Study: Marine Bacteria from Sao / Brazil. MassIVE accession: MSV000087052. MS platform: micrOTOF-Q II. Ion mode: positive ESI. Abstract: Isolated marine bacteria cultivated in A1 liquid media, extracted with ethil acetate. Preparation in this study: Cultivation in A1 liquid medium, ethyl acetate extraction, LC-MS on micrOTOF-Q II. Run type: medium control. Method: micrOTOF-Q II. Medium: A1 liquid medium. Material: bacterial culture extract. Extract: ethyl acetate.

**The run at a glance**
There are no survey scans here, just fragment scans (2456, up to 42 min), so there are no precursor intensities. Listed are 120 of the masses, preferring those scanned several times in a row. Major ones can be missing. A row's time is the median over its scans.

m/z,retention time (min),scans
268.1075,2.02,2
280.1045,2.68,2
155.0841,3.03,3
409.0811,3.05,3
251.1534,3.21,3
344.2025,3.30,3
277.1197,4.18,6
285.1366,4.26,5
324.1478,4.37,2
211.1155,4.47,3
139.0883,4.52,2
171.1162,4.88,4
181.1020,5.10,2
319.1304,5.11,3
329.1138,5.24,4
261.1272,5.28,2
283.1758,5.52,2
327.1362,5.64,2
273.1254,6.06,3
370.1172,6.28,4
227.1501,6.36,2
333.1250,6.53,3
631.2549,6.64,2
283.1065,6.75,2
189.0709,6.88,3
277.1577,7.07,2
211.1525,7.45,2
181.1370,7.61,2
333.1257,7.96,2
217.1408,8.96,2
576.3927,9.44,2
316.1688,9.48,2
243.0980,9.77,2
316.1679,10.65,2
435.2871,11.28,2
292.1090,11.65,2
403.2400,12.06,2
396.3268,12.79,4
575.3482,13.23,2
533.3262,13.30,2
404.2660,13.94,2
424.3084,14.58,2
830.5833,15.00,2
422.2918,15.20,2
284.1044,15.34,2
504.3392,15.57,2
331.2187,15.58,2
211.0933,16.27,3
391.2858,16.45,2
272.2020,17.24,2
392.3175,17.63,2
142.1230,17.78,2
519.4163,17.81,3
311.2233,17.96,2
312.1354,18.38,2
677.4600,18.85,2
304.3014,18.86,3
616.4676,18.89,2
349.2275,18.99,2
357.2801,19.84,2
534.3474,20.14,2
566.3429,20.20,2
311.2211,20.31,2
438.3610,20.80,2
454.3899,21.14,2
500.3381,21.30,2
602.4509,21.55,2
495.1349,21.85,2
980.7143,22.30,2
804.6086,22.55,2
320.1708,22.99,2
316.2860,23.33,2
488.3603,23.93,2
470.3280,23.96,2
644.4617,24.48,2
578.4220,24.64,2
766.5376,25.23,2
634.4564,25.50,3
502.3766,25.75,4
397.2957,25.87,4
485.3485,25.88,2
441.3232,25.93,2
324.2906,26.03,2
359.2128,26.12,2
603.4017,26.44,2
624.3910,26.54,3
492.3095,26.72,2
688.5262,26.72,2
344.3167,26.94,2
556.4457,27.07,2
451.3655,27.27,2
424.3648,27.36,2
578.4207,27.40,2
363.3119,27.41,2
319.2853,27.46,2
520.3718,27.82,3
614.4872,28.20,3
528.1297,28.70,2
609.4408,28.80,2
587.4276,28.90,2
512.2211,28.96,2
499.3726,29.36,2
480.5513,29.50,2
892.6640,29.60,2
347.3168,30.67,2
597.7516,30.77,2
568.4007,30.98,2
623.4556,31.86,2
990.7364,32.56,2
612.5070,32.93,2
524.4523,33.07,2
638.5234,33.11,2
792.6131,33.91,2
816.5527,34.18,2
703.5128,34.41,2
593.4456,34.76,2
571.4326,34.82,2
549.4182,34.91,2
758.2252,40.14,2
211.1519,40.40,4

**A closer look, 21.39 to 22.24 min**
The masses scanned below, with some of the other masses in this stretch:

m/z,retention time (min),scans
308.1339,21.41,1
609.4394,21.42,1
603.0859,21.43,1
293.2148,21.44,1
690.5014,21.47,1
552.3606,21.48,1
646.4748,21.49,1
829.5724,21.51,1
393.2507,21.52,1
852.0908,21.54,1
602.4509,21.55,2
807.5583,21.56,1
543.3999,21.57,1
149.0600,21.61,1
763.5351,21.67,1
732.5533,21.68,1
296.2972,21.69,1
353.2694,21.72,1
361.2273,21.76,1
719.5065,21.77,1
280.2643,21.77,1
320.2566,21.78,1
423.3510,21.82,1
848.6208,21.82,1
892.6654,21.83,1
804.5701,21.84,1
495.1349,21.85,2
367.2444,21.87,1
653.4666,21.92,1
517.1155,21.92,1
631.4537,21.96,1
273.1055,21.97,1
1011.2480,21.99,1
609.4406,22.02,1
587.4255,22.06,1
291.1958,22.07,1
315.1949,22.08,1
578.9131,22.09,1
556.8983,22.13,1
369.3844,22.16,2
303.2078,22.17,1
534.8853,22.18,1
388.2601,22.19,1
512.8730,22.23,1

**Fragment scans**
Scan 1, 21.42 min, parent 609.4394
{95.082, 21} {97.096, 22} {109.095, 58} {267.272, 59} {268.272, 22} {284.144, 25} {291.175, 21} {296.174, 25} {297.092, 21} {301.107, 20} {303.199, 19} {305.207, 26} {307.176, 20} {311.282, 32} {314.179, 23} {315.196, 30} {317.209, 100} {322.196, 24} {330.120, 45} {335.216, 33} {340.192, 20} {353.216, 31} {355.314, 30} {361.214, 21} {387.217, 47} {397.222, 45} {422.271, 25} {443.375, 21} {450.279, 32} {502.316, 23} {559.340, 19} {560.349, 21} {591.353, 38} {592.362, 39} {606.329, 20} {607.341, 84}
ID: Tentative composition C35H61O8+. Some main peaks are unassigned, so the spectrum may be mixed.

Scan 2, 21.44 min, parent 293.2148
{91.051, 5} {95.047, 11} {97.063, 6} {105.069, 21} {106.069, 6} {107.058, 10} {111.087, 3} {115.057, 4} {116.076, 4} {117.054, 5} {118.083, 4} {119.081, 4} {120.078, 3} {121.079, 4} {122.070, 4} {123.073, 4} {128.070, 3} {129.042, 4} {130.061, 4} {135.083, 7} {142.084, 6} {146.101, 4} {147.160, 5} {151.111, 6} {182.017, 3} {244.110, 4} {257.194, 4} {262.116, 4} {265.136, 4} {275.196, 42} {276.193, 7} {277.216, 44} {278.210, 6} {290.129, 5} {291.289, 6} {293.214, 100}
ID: No formula scored well. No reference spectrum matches.

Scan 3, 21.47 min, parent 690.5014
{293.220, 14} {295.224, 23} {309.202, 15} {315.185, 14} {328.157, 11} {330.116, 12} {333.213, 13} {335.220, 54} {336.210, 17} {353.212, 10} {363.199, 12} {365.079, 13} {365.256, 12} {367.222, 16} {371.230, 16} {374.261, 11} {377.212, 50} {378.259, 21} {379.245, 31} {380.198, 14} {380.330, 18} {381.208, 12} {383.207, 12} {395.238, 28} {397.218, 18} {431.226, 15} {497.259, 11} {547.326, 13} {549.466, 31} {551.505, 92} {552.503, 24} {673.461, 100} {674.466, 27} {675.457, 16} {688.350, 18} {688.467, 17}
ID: Tentative formulas, best first: C40H68NO8+ 0.10. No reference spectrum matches.

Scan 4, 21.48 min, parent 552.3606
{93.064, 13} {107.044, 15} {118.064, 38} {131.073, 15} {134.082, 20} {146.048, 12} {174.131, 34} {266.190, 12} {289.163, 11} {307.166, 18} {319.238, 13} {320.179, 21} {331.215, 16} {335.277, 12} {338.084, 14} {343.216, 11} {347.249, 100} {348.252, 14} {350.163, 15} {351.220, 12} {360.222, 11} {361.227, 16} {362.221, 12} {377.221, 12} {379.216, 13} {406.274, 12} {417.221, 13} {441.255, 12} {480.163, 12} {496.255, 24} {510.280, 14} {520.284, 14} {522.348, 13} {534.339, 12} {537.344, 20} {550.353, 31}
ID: Neutral losses: CH2O to 522.348. No formula scored well. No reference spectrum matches.

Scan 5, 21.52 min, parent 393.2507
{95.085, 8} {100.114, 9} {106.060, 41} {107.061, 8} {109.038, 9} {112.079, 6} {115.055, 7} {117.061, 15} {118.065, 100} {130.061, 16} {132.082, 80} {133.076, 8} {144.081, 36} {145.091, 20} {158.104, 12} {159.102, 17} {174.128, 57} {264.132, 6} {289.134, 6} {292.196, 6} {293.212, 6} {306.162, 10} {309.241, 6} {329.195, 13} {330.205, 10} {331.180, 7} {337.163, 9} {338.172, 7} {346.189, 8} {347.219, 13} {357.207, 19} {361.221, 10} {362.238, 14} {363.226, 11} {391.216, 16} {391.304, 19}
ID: Neutral losses: CH4O to 361.221. Fragments with one fitting formula: 144.081 C10H10N+, 118.065 C8H8N+, 95.085 C7H11+. No formula scored well. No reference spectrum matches.

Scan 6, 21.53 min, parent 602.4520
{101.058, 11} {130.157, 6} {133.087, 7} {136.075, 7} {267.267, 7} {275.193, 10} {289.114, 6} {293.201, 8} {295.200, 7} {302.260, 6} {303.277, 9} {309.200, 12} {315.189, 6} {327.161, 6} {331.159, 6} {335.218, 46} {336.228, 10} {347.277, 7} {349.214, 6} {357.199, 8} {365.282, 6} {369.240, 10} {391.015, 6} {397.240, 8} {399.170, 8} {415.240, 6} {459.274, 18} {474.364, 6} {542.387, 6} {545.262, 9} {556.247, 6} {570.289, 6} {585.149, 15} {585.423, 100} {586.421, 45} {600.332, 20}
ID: Neutral losses: NH3 to 585.423. Fragments with one fitting formula: 130.157 C8H20N+. No formula scored well. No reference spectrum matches.

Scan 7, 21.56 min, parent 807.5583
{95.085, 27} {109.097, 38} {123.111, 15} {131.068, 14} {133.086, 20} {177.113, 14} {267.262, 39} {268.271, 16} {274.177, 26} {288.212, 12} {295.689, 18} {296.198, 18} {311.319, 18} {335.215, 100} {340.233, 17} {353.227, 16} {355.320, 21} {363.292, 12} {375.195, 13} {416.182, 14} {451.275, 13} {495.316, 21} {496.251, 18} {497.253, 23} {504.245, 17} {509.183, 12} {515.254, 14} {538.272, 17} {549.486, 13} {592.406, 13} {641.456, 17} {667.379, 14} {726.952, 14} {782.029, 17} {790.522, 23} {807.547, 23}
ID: Neutral losses: NH3 to 790.522. Fragments with one fitting formula: 95.085 C7H11+. No formula scored well. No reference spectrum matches.

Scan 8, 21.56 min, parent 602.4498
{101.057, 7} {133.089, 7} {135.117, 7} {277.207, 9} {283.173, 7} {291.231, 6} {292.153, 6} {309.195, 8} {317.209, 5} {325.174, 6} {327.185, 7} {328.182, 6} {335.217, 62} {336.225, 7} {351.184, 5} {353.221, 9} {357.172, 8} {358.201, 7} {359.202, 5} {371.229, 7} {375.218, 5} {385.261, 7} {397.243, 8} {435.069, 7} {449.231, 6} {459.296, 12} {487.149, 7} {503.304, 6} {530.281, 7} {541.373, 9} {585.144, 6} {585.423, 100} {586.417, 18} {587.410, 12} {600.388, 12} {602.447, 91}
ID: Fragments with one fitting formula: 135.117 C10H15+. No formula scored well. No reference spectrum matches.

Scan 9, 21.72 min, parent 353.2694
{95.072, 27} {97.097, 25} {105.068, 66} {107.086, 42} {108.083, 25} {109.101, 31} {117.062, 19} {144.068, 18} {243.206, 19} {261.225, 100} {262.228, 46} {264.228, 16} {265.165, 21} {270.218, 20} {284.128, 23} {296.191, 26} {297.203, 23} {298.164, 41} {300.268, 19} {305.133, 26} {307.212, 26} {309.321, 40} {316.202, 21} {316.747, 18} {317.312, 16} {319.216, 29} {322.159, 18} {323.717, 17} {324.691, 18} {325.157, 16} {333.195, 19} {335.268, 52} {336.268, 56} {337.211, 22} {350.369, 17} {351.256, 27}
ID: Neutral losses: C4H8 to 297.203. Fragments with one fitting formula: 109.101 C8H13+, 107.086 C8H11+. No formula scored well. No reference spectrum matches.

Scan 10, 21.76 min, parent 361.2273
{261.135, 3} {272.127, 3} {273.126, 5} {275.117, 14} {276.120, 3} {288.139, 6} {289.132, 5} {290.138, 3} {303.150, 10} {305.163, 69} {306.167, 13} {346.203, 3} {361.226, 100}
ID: Ion C24H29N2O+, likely [M+H]+ of C24H28N2O; structure open. (p = 0.80).
Peak assignments:
  361.226 C24H29N2O+ precursor
  305.163 C20H21N2O+ (C4H8 lost)
  303.150 C20H19N2O+ (C4H10 lost)
  289.132 C19H17N2O+ (C5H12 lost)
  288.139 C20H18NO+ (C4H11N lost)
  275.117 C18H15N2O+ (C6H14 lost)
  273.126 C20H17O+ (C4H12N2 lost)

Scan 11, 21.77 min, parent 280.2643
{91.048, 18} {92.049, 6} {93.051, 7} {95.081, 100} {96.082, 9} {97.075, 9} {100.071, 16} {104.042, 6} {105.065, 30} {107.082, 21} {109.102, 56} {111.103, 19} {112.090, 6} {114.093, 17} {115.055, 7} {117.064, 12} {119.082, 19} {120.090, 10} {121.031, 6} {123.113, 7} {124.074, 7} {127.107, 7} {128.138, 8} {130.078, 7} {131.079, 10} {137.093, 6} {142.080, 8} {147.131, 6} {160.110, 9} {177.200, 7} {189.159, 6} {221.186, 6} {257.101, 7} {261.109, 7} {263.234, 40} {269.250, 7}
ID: Tentative composition C18H34NO+. Some main peaks are unassigned, so the spectrum may be mixed.

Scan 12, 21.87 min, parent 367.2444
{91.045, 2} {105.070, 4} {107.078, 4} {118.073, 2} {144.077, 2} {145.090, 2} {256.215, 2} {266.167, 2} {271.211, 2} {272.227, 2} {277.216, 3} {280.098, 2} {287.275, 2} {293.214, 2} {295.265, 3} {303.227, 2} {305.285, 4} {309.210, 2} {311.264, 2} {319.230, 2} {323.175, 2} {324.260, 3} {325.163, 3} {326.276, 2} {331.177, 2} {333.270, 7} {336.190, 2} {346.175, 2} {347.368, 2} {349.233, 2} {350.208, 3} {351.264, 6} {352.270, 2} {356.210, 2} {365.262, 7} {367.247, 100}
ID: Neutral losses: CH2O2 + H2O to 303.227, HPO3 to 287.275. Fragments with one fitting formula: 105.070 C8H9+. No formula scored well. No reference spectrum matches.

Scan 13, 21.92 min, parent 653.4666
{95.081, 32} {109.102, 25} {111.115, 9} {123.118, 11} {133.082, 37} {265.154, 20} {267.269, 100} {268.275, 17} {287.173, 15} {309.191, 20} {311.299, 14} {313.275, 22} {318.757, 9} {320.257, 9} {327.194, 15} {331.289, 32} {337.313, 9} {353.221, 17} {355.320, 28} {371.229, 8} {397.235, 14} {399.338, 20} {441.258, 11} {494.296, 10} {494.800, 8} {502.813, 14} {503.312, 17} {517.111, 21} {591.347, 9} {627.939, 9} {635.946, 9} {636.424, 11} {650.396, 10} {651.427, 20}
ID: Fragments with one fitting formula: 111.115 C8H15+, 109.102 C8H13+. No formula scored well. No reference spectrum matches.

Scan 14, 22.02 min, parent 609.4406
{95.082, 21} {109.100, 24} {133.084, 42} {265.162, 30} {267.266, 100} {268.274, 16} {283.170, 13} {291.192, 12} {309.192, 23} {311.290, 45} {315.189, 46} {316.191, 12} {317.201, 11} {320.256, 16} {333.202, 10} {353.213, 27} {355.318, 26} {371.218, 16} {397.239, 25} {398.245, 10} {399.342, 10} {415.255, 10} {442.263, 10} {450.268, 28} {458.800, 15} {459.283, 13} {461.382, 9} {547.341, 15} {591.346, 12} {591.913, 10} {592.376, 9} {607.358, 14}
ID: Tentative composition C35H61O8+. (p = 0.57).
Peak assignments:
  461.382 C26H53O6+ (C9H8O2 lost)
  399.342 C24H47O4+
  355.318 C22H43O3+
  353.213 C16H33O8+
  333.202 C20H29O4+
  311.290 C20H39O2+
  309.192 C14H29O7+
  291.192 C18H27O3+
  283.170 C19H23O2+
  267.266 C18H35O+
  265.162 C12H25O6+
  109.100 C8H13+

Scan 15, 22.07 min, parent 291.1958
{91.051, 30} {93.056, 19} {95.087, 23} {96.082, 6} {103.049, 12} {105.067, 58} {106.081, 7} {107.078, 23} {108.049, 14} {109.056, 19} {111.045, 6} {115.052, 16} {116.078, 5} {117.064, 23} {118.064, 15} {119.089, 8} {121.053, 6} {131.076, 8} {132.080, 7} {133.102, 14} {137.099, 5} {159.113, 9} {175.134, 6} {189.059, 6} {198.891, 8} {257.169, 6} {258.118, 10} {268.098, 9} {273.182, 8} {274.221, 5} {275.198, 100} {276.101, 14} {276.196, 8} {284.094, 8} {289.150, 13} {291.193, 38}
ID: No formula scored well. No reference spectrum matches.

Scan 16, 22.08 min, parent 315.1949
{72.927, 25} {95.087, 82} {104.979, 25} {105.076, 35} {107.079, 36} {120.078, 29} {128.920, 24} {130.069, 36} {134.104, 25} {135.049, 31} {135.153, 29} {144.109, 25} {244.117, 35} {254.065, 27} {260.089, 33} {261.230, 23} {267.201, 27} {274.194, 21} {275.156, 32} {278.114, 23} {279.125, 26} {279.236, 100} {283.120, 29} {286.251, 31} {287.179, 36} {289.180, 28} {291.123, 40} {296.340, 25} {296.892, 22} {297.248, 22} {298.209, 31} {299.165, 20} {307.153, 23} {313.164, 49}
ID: Fragments with one fitting formula: 107.079 C3H11N2O2+, 95.087 C7H11+. No formula scored well. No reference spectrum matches.

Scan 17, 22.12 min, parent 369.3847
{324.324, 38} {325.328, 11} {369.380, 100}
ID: Neutral losses: C2H7N to 324.324. Tentative formulas, best first: C23H49N2O+ 0.29. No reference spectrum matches.

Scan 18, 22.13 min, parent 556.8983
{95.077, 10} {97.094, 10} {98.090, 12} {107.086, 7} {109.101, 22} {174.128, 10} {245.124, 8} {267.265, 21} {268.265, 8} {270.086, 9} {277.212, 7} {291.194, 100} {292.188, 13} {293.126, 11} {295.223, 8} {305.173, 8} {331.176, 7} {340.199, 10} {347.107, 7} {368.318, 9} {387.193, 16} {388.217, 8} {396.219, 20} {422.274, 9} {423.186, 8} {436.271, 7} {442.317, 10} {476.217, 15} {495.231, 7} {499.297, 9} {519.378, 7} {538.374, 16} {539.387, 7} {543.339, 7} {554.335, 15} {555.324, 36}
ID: Fragments with one fitting formula: 109.101 C8H13+, 107.086 C8H11+. No formula scored well. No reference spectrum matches.

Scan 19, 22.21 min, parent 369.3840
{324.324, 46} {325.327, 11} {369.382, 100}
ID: Neutral losses: C2H7N to 324.324. Tentative formulas, best first: C23H49N2O+ 0.20. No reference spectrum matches.

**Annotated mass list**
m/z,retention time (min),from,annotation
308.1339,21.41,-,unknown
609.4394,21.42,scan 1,"tentatively C35H61O8+ (the spectrum may be mixed), in a PEG-type series, so probably a contaminant"
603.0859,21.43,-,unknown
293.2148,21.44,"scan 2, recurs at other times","unknown (perhaps background, or a peak's tail)"
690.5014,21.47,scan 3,unknown
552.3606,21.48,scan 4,unknown
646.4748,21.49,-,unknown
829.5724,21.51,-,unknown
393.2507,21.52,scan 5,unknown
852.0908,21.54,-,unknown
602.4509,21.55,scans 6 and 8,unknown
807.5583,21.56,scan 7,unknown
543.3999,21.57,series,"probably an ethoxylated polymer, one of a series 44.026 Da apart in neutral mass"
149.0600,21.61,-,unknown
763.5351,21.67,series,"probably an ethoxylated polymer, one of a series 44.026 Da apart in neutral mass"
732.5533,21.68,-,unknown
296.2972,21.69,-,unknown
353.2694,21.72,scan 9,unknown
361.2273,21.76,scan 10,probably C24H28N2O [M+H]+
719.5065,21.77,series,"probably an ethoxylated polymer, one of a series 44.026 Da apart in neutral mass"
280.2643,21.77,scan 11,tentatively C18H34NO+ (the spectrum may be mixed)
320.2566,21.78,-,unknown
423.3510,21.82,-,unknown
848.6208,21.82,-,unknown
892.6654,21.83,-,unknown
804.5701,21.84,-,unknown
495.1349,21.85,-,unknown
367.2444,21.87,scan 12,unknown
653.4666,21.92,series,"probably an ethoxylated polymer, one of a series 44.026 Da apart in neutral mass"
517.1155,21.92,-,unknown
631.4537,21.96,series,"probably an ethoxylated polymer, one of a series 44.026 Da apart in neutral mass"
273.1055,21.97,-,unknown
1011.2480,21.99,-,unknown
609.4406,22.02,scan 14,tentatively C35H61O8+
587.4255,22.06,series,"probably an ethoxylated polymer, one of a series 44.026 Da apart in neutral mass"
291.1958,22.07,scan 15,unknown
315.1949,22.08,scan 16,unknown
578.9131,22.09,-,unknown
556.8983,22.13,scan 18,unknown
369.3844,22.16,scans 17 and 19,unknown
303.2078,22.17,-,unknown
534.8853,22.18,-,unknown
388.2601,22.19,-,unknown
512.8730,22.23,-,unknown